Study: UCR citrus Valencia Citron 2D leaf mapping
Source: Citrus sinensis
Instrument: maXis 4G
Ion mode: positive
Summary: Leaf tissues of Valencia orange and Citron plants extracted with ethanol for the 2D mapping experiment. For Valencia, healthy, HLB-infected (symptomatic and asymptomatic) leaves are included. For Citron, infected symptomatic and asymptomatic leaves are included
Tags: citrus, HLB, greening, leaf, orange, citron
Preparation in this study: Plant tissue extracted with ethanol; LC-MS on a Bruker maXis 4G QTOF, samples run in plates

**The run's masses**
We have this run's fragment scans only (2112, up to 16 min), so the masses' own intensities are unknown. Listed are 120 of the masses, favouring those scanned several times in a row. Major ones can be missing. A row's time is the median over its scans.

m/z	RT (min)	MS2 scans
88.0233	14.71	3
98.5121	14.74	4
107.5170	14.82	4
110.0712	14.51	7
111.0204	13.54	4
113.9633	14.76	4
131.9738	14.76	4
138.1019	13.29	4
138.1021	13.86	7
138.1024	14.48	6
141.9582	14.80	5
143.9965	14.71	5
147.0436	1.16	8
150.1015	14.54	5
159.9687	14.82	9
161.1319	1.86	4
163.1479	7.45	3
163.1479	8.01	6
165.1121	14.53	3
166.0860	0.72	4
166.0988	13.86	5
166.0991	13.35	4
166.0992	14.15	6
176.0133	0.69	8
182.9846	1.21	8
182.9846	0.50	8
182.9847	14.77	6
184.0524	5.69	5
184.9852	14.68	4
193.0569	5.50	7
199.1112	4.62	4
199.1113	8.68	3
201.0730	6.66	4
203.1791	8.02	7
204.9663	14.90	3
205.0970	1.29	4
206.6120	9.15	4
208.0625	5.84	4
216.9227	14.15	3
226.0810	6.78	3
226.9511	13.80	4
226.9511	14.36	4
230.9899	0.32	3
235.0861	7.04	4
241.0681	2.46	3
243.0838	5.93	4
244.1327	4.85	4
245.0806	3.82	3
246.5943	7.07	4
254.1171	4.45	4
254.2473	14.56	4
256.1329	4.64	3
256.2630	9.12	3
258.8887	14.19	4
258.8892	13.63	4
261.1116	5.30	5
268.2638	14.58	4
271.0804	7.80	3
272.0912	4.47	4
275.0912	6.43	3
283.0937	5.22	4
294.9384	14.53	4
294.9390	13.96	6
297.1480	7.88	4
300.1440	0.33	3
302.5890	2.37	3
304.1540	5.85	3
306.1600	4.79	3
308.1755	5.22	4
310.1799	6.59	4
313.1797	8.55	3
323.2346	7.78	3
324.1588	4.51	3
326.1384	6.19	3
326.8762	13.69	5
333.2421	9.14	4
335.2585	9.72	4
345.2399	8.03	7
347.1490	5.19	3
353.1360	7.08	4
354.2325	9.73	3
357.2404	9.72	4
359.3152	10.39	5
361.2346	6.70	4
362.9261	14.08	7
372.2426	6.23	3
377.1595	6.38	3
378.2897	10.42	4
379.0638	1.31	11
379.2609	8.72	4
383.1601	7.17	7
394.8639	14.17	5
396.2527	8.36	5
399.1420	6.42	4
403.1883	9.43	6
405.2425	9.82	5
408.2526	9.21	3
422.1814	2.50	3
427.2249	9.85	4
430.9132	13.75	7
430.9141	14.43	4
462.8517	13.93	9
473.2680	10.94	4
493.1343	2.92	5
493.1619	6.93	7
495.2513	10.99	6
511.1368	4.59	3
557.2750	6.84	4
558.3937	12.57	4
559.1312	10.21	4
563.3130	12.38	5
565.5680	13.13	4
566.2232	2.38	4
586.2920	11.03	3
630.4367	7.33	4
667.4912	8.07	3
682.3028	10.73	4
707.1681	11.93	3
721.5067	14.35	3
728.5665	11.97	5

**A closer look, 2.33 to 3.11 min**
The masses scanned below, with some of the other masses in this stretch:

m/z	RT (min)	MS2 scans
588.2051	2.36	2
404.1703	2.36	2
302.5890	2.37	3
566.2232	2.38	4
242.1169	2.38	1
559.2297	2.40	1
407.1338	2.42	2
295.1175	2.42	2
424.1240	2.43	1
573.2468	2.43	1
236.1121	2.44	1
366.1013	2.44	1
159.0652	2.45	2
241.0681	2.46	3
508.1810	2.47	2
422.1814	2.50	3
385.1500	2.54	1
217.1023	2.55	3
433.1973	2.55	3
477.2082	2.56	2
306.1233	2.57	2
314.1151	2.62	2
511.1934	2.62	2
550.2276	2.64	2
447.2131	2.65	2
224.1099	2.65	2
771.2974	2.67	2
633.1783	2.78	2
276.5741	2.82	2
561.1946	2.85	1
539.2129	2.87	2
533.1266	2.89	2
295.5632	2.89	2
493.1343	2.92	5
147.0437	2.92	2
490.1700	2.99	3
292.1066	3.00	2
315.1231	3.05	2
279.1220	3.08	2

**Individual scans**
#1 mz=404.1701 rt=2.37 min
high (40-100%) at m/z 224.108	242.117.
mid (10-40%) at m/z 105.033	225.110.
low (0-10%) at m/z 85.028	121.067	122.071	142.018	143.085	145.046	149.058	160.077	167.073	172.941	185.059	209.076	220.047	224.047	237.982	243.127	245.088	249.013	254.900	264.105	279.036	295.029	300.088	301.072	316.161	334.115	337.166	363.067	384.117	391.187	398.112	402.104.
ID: C21H26NO7+; most likely C21H25NO7 as [M+H]+. No structure assigned. Estimated probability 0.72.
Peak formulas, by exact mass: 301.072 = C16H13O6+; 300.088 = C16H14NO5+; 264.105 = C10H18NO7+; 242.117 = C15H16NO2+; 224.108 = C15H14NO+; 220.047 = C7H10NO7+; 149.058 = C9H9O2+; 105.033 = C7H5O+; 85.028 = C4H5O2+

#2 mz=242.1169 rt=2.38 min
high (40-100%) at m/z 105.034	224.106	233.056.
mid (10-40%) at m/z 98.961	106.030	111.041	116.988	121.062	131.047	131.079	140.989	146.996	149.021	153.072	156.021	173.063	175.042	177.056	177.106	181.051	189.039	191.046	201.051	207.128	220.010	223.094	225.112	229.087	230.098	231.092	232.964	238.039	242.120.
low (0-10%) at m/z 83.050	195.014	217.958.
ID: C15H16NO2+; most likely C15H15NO2 as [M+H]+. No structure assigned. Much of the strong signal is not assigned to this ion.

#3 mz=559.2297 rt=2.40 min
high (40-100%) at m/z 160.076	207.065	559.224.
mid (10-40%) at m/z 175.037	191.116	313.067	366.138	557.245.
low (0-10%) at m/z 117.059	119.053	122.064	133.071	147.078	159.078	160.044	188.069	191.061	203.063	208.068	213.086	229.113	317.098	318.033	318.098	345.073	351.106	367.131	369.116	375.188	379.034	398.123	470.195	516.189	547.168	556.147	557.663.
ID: C28H35N2O10+; most likely C28H34N2O10 as [M+H]+. No structure assigned. This scan alone may not settle the call. Estimated probability 0.75.
Candidates for C28H34N2O10 [M+H]+, with the chance of each: 0.12 CNCCc1c[nH]c2ccc(OC3OC(COC(=O)C=Cc4cc(OC)c(O)c(OC)c4)C(O)C(O)C3O)cc12 (in silico); 0.88 other
Peak formulas, by exact mass: 559.224 = C28H35N2O10+ (precursor); 516.189 = C26H30NO10+ loss of C2H5N; 398.123 = C21H20NO7+; 369.116 = C17H21O9+; 366.138 = C14H24NO10+; 351.106 = C17H19O8+; 345.073 = C16H13N2O7+; 318.098 = C16H16NO6+; 317.098 = C12H17N2O8+; 313.067 = C12H13N2O8+; 213.086 = C9H13N2O4+; 207.065 = C11H11O4+; 191.116 = C11H15N2O+; 191.061 = C13H7N2+; 188.069 = C11H10NO2+; 175.037 = C10H7O3+; 160.076 = C10H10NO+

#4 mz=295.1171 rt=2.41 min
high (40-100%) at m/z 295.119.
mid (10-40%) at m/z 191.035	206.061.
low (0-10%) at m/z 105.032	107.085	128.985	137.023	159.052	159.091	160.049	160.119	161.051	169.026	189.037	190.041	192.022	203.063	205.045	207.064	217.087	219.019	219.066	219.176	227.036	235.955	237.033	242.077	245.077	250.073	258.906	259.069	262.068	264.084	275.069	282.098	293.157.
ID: Best ion formula, uncertain: C15H19O6+.

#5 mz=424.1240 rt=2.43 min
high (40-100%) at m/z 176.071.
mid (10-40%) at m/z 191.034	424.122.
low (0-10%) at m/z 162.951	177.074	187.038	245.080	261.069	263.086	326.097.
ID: C19H22NO10+; most likely C19H21NO10 as [M+H]+. No structure assigned. Estimated probability 0.80.
Candidates for C19H21NO10 [M+H]+, with the chance of each: 0.14 Cn1c(=O)cc(OC2OC(COC(=O)CC(=O)O)C(O)C(O)C2O)c2ccccc21 (in silico); 0.86 other
Peak formulas, by exact mass: 424.122 = C19H22NO10+ (precursor); 245.080 = C14H13O4+; 191.034 = C10H7O4+; 187.038 = C11H7O3+; 176.071 = C10H10NO2+

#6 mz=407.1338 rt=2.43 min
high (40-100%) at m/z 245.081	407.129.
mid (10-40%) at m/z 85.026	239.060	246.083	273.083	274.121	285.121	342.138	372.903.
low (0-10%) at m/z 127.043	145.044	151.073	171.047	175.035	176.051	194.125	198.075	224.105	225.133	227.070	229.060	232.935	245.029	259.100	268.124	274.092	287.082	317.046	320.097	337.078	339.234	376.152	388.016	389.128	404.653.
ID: C20H23O9+; most likely C20H22O9 as [M+H]+. No structure assigned. Estimated probability 0.72.
Candidates for C20H22O9 [M+H]+, with the chance of each: 0.07 E-Astringin, OCC1OC(Oc2cc(O)cc(C=Cc3ccc(O)c(O)c3)c2)C(O)C(O)C1O; 0.06 OCC1OC(Oc2ccc(O)cc2C=Cc2ccc(O)c(O)c2)C(O)C(O)C1O; 0.05 Resveratroloside, OCC1OC(Oc2ccc(C=Cc3cc(O)cc(O)c3)cc2O)C(O)C(O)C1O; 0.82 other
Peak formulas, by exact mass: 407.129 = C20H23O9+ (precursor); 245.081 = C14H13O4+; 245.029 = C9H9O8+; 227.070 = C14H11O3+

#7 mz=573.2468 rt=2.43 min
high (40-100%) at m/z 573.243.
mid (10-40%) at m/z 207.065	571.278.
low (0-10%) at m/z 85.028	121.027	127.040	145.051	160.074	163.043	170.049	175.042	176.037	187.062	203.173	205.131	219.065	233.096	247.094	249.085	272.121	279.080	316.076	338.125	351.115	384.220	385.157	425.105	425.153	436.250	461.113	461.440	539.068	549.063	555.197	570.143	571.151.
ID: Best ion formula, uncertain: C29H37N2O10+. This scan alone may not settle the call. Estimated probability 0.72.
Peak formulas, by exact mass: 573.243 = C29H37N2O10+ (precursor); 436.250 = C27H34NO4+; 425.153 = C19H25N2O9+; 385.157 = C17H25N2O8+; 249.085 = C12H13N2O4+; 233.096 = C17H13O+; 219.065 = C12H11O4+; 207.065 = C11H11O4+; 205.131 = C12H17N2O+; 160.074 = C10H10NO+; 145.051 = C6H9O4+; 127.040 = C6H7O3+; 121.027 = C7H5O2+; 85.028 = C4H5O2+

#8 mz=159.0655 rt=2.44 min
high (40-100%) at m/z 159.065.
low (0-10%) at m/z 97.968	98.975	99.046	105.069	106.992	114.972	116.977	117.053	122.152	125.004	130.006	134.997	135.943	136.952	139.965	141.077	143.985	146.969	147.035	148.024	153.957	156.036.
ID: Best ion formula, uncertain: C7H11O4+. This scan alone may not settle the call.

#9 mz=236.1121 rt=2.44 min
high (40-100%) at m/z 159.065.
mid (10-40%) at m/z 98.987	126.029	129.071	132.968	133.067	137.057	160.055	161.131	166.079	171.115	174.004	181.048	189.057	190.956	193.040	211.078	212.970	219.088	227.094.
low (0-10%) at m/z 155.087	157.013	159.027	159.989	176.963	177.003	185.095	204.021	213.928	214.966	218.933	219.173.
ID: Composition C9H18NO6+; not identified further. This scan alone may not settle the call. Much of the strong signal is not assigned to this ion.

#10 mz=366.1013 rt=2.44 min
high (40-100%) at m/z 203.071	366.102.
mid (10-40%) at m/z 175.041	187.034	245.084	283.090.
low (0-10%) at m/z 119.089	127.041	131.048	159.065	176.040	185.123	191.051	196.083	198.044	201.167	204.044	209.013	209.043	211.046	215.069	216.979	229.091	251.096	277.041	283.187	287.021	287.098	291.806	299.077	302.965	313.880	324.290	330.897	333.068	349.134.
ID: Composition C17H20NO6S+; not identified further. Estimated probability 0.96. Likely class: Coumarins and derivatives. This scan alone may not settle the call.
Peak formulas, by exact mass: 366.102 = C17H20NO6S+ (precursor); 245.084 = C11H17O4S+; 216.979 = C7H5O6S+; 215.069 = C13H11O3+; 209.013 = C6H9O6S+; 203.071 = C12H11O3+; 198.044 = C5H12NO5S+; 191.051 = C11H11OS+; 175.041 = C7H11O3S+; 159.065 = C7H11O4+; 131.048 = C9H7O+

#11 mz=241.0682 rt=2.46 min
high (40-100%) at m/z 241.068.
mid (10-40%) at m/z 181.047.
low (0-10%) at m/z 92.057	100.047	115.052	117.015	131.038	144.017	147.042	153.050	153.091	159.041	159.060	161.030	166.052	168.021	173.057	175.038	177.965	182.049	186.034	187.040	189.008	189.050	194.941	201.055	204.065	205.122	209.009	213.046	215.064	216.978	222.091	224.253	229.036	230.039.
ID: Best ion formula, uncertain: C9H14NaO6+. Estimated probability 0.87.
Candidates for C9H14O6 [M+Na]+, with the chance of each: 0.34 triacetin, CC(=O)OCC(COC(C)=O)OC(C)=O; 0.03 dimethyl 3-acetyloxypentanedioate, COC(=O)CC(CC(=O)OC)OC(C)=O; 0.03 4,5-diacetyloxypentanoic acid, CC(=O)OCC(CCC(=O)O)OC(C)=O; 0.60 other
Peak formulas, by exact mass: 241.068 = C9H14NaO6+ (precursor); 181.047 = C7H10NaO4+ loss of C2H4O2; 147.042 = C7H8NaO2+ loss of C2H6O4; 117.015 = C2H6NaO4+

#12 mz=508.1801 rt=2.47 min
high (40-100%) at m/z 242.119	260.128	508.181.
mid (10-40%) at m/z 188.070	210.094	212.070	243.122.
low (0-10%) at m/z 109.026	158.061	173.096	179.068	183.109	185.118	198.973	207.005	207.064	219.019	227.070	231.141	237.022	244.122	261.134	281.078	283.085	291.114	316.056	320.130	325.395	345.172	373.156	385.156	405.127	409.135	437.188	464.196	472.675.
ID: C24H30NO11+; most likely C24H29NO11 as [M+H]+. No structure assigned. Estimated probability 0.88. Likely class: Quinolines and derivatives.
Peak formulas, by exact mass: 508.181 = C24H30NO11+ (precursor); 281.078 = C17H13O4+; 260.128 = C15H18NO3+; 242.119 = C15H16NO2+; 237.022 = C7H9O9+; 227.070 = C14H11O3+; 212.070 = C13H10NO2+; 207.064 = C11H11O4+; 188.070 = C11H10NO2+; 185.118 = C10H17O3+; 173.096 = C12H13O+; 158.061 = C10H8NO+

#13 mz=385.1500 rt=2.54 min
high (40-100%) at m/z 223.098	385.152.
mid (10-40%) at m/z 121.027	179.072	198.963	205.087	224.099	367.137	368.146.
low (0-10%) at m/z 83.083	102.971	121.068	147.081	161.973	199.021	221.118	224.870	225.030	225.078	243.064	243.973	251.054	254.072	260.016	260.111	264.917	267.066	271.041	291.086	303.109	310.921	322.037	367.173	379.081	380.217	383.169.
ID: Best ion formula, uncertain: C18H25O9+. Estimated probability 0.63.
Candidates for C18H24O9 [M+H]+, with the chance of each: 0.10 COc1cc(C=CC(C)=O)cc(OC)c1OC1OC(CO)C(O)C(O)C1O; 0.90 other
Peak formulas, by exact mass: 385.152 = C18H25O9+ (precursor); 367.137 = C18H23O8+ loss of H2O; 303.109 = C13H19O8+ loss of C5H6O; 291.086 = C15H15O6+; 267.066 = C16H11O4+; 251.054 = C12H11O6+; 223.098 = C12H15O4+; 221.118 = C13H17O3+; 205.087 = C12H13O3+; 199.021 = C8H7O6+; 179.072 = C10H11O3+; 147.081 = C10H11O+; 121.027 = C7H5O2+

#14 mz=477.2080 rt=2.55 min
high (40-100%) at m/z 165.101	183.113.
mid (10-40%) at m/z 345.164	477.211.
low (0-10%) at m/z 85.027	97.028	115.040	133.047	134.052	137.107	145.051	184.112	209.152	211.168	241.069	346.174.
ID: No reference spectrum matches. No formula scored well. Losses from the precursor: C5H8O4 to 345.164.

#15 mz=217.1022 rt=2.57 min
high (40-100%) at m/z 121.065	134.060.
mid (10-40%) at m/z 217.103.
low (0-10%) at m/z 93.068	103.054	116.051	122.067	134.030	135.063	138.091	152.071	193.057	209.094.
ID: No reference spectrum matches. Ranked ion formulas (unconfirmed): C9H17N2O2S+ 0.14.

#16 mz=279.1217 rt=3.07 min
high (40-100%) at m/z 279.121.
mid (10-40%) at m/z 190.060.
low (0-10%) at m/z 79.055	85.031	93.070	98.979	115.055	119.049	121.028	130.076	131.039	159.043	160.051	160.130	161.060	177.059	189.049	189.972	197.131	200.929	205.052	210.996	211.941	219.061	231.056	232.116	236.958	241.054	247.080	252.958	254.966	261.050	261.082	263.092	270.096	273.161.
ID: Composition C15H19O5+; not identified further. This scan alone may not settle the call.

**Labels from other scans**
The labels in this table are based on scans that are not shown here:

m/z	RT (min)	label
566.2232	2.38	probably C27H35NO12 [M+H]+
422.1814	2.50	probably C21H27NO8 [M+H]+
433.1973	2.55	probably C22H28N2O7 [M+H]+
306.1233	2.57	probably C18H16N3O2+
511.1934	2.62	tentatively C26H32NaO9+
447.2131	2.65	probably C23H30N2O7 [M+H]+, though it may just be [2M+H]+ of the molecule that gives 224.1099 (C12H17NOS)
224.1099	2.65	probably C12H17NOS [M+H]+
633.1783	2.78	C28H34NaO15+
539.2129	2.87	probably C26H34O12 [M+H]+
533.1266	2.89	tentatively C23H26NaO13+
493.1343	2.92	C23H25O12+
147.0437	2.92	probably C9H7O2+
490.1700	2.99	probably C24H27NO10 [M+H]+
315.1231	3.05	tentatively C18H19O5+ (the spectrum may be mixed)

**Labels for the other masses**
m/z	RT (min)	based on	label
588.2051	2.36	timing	probably [M+Na]+ of the molecule that gives 566.2232 (C27H35NO12)
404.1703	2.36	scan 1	probably C21H25NO7 [M+H]+
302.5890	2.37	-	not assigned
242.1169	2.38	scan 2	probably C15H15NO2 [M+H]+ (the spectrum may be mixed)
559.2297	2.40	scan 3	probably C28H34N2O10 [M+H]+
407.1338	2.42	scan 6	probably C20H22O9 [M+H]+
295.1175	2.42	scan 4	tentatively C15H19O6+
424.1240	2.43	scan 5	probably C19H21NO10 [M+H]+
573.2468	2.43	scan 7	tentatively C29H37N2O10+
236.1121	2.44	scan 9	probably C9H18NO6+ (the spectrum may be mixed)
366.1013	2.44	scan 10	probably C17H20NO6S+
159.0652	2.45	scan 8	tentatively C7H11O4+
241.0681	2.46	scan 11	tentatively C9H14NaO6+
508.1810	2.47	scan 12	probably C24H29NO11 [M+H]+
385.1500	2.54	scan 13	tentatively C18H25O9+
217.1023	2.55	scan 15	not assigned
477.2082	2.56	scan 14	not assigned
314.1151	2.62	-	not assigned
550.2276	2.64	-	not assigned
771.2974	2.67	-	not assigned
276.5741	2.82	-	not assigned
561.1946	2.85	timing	probably [M+Na]+ of the molecule that gives 539.2129 (C26H34O12)
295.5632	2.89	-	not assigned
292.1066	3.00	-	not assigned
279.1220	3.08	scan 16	probably C15H19O5+

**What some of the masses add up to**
- At 2.38 min, 2 masses probably come from one molecule, C27H35NO12: 566.2232 [M+H]+ and 588.2051 [M+Na]+.
- At 2.87 min, 2 masses probably come from one molecule, C26H34O12: 539.2129 [M+H]+ and 561.1946 [M+Na]+.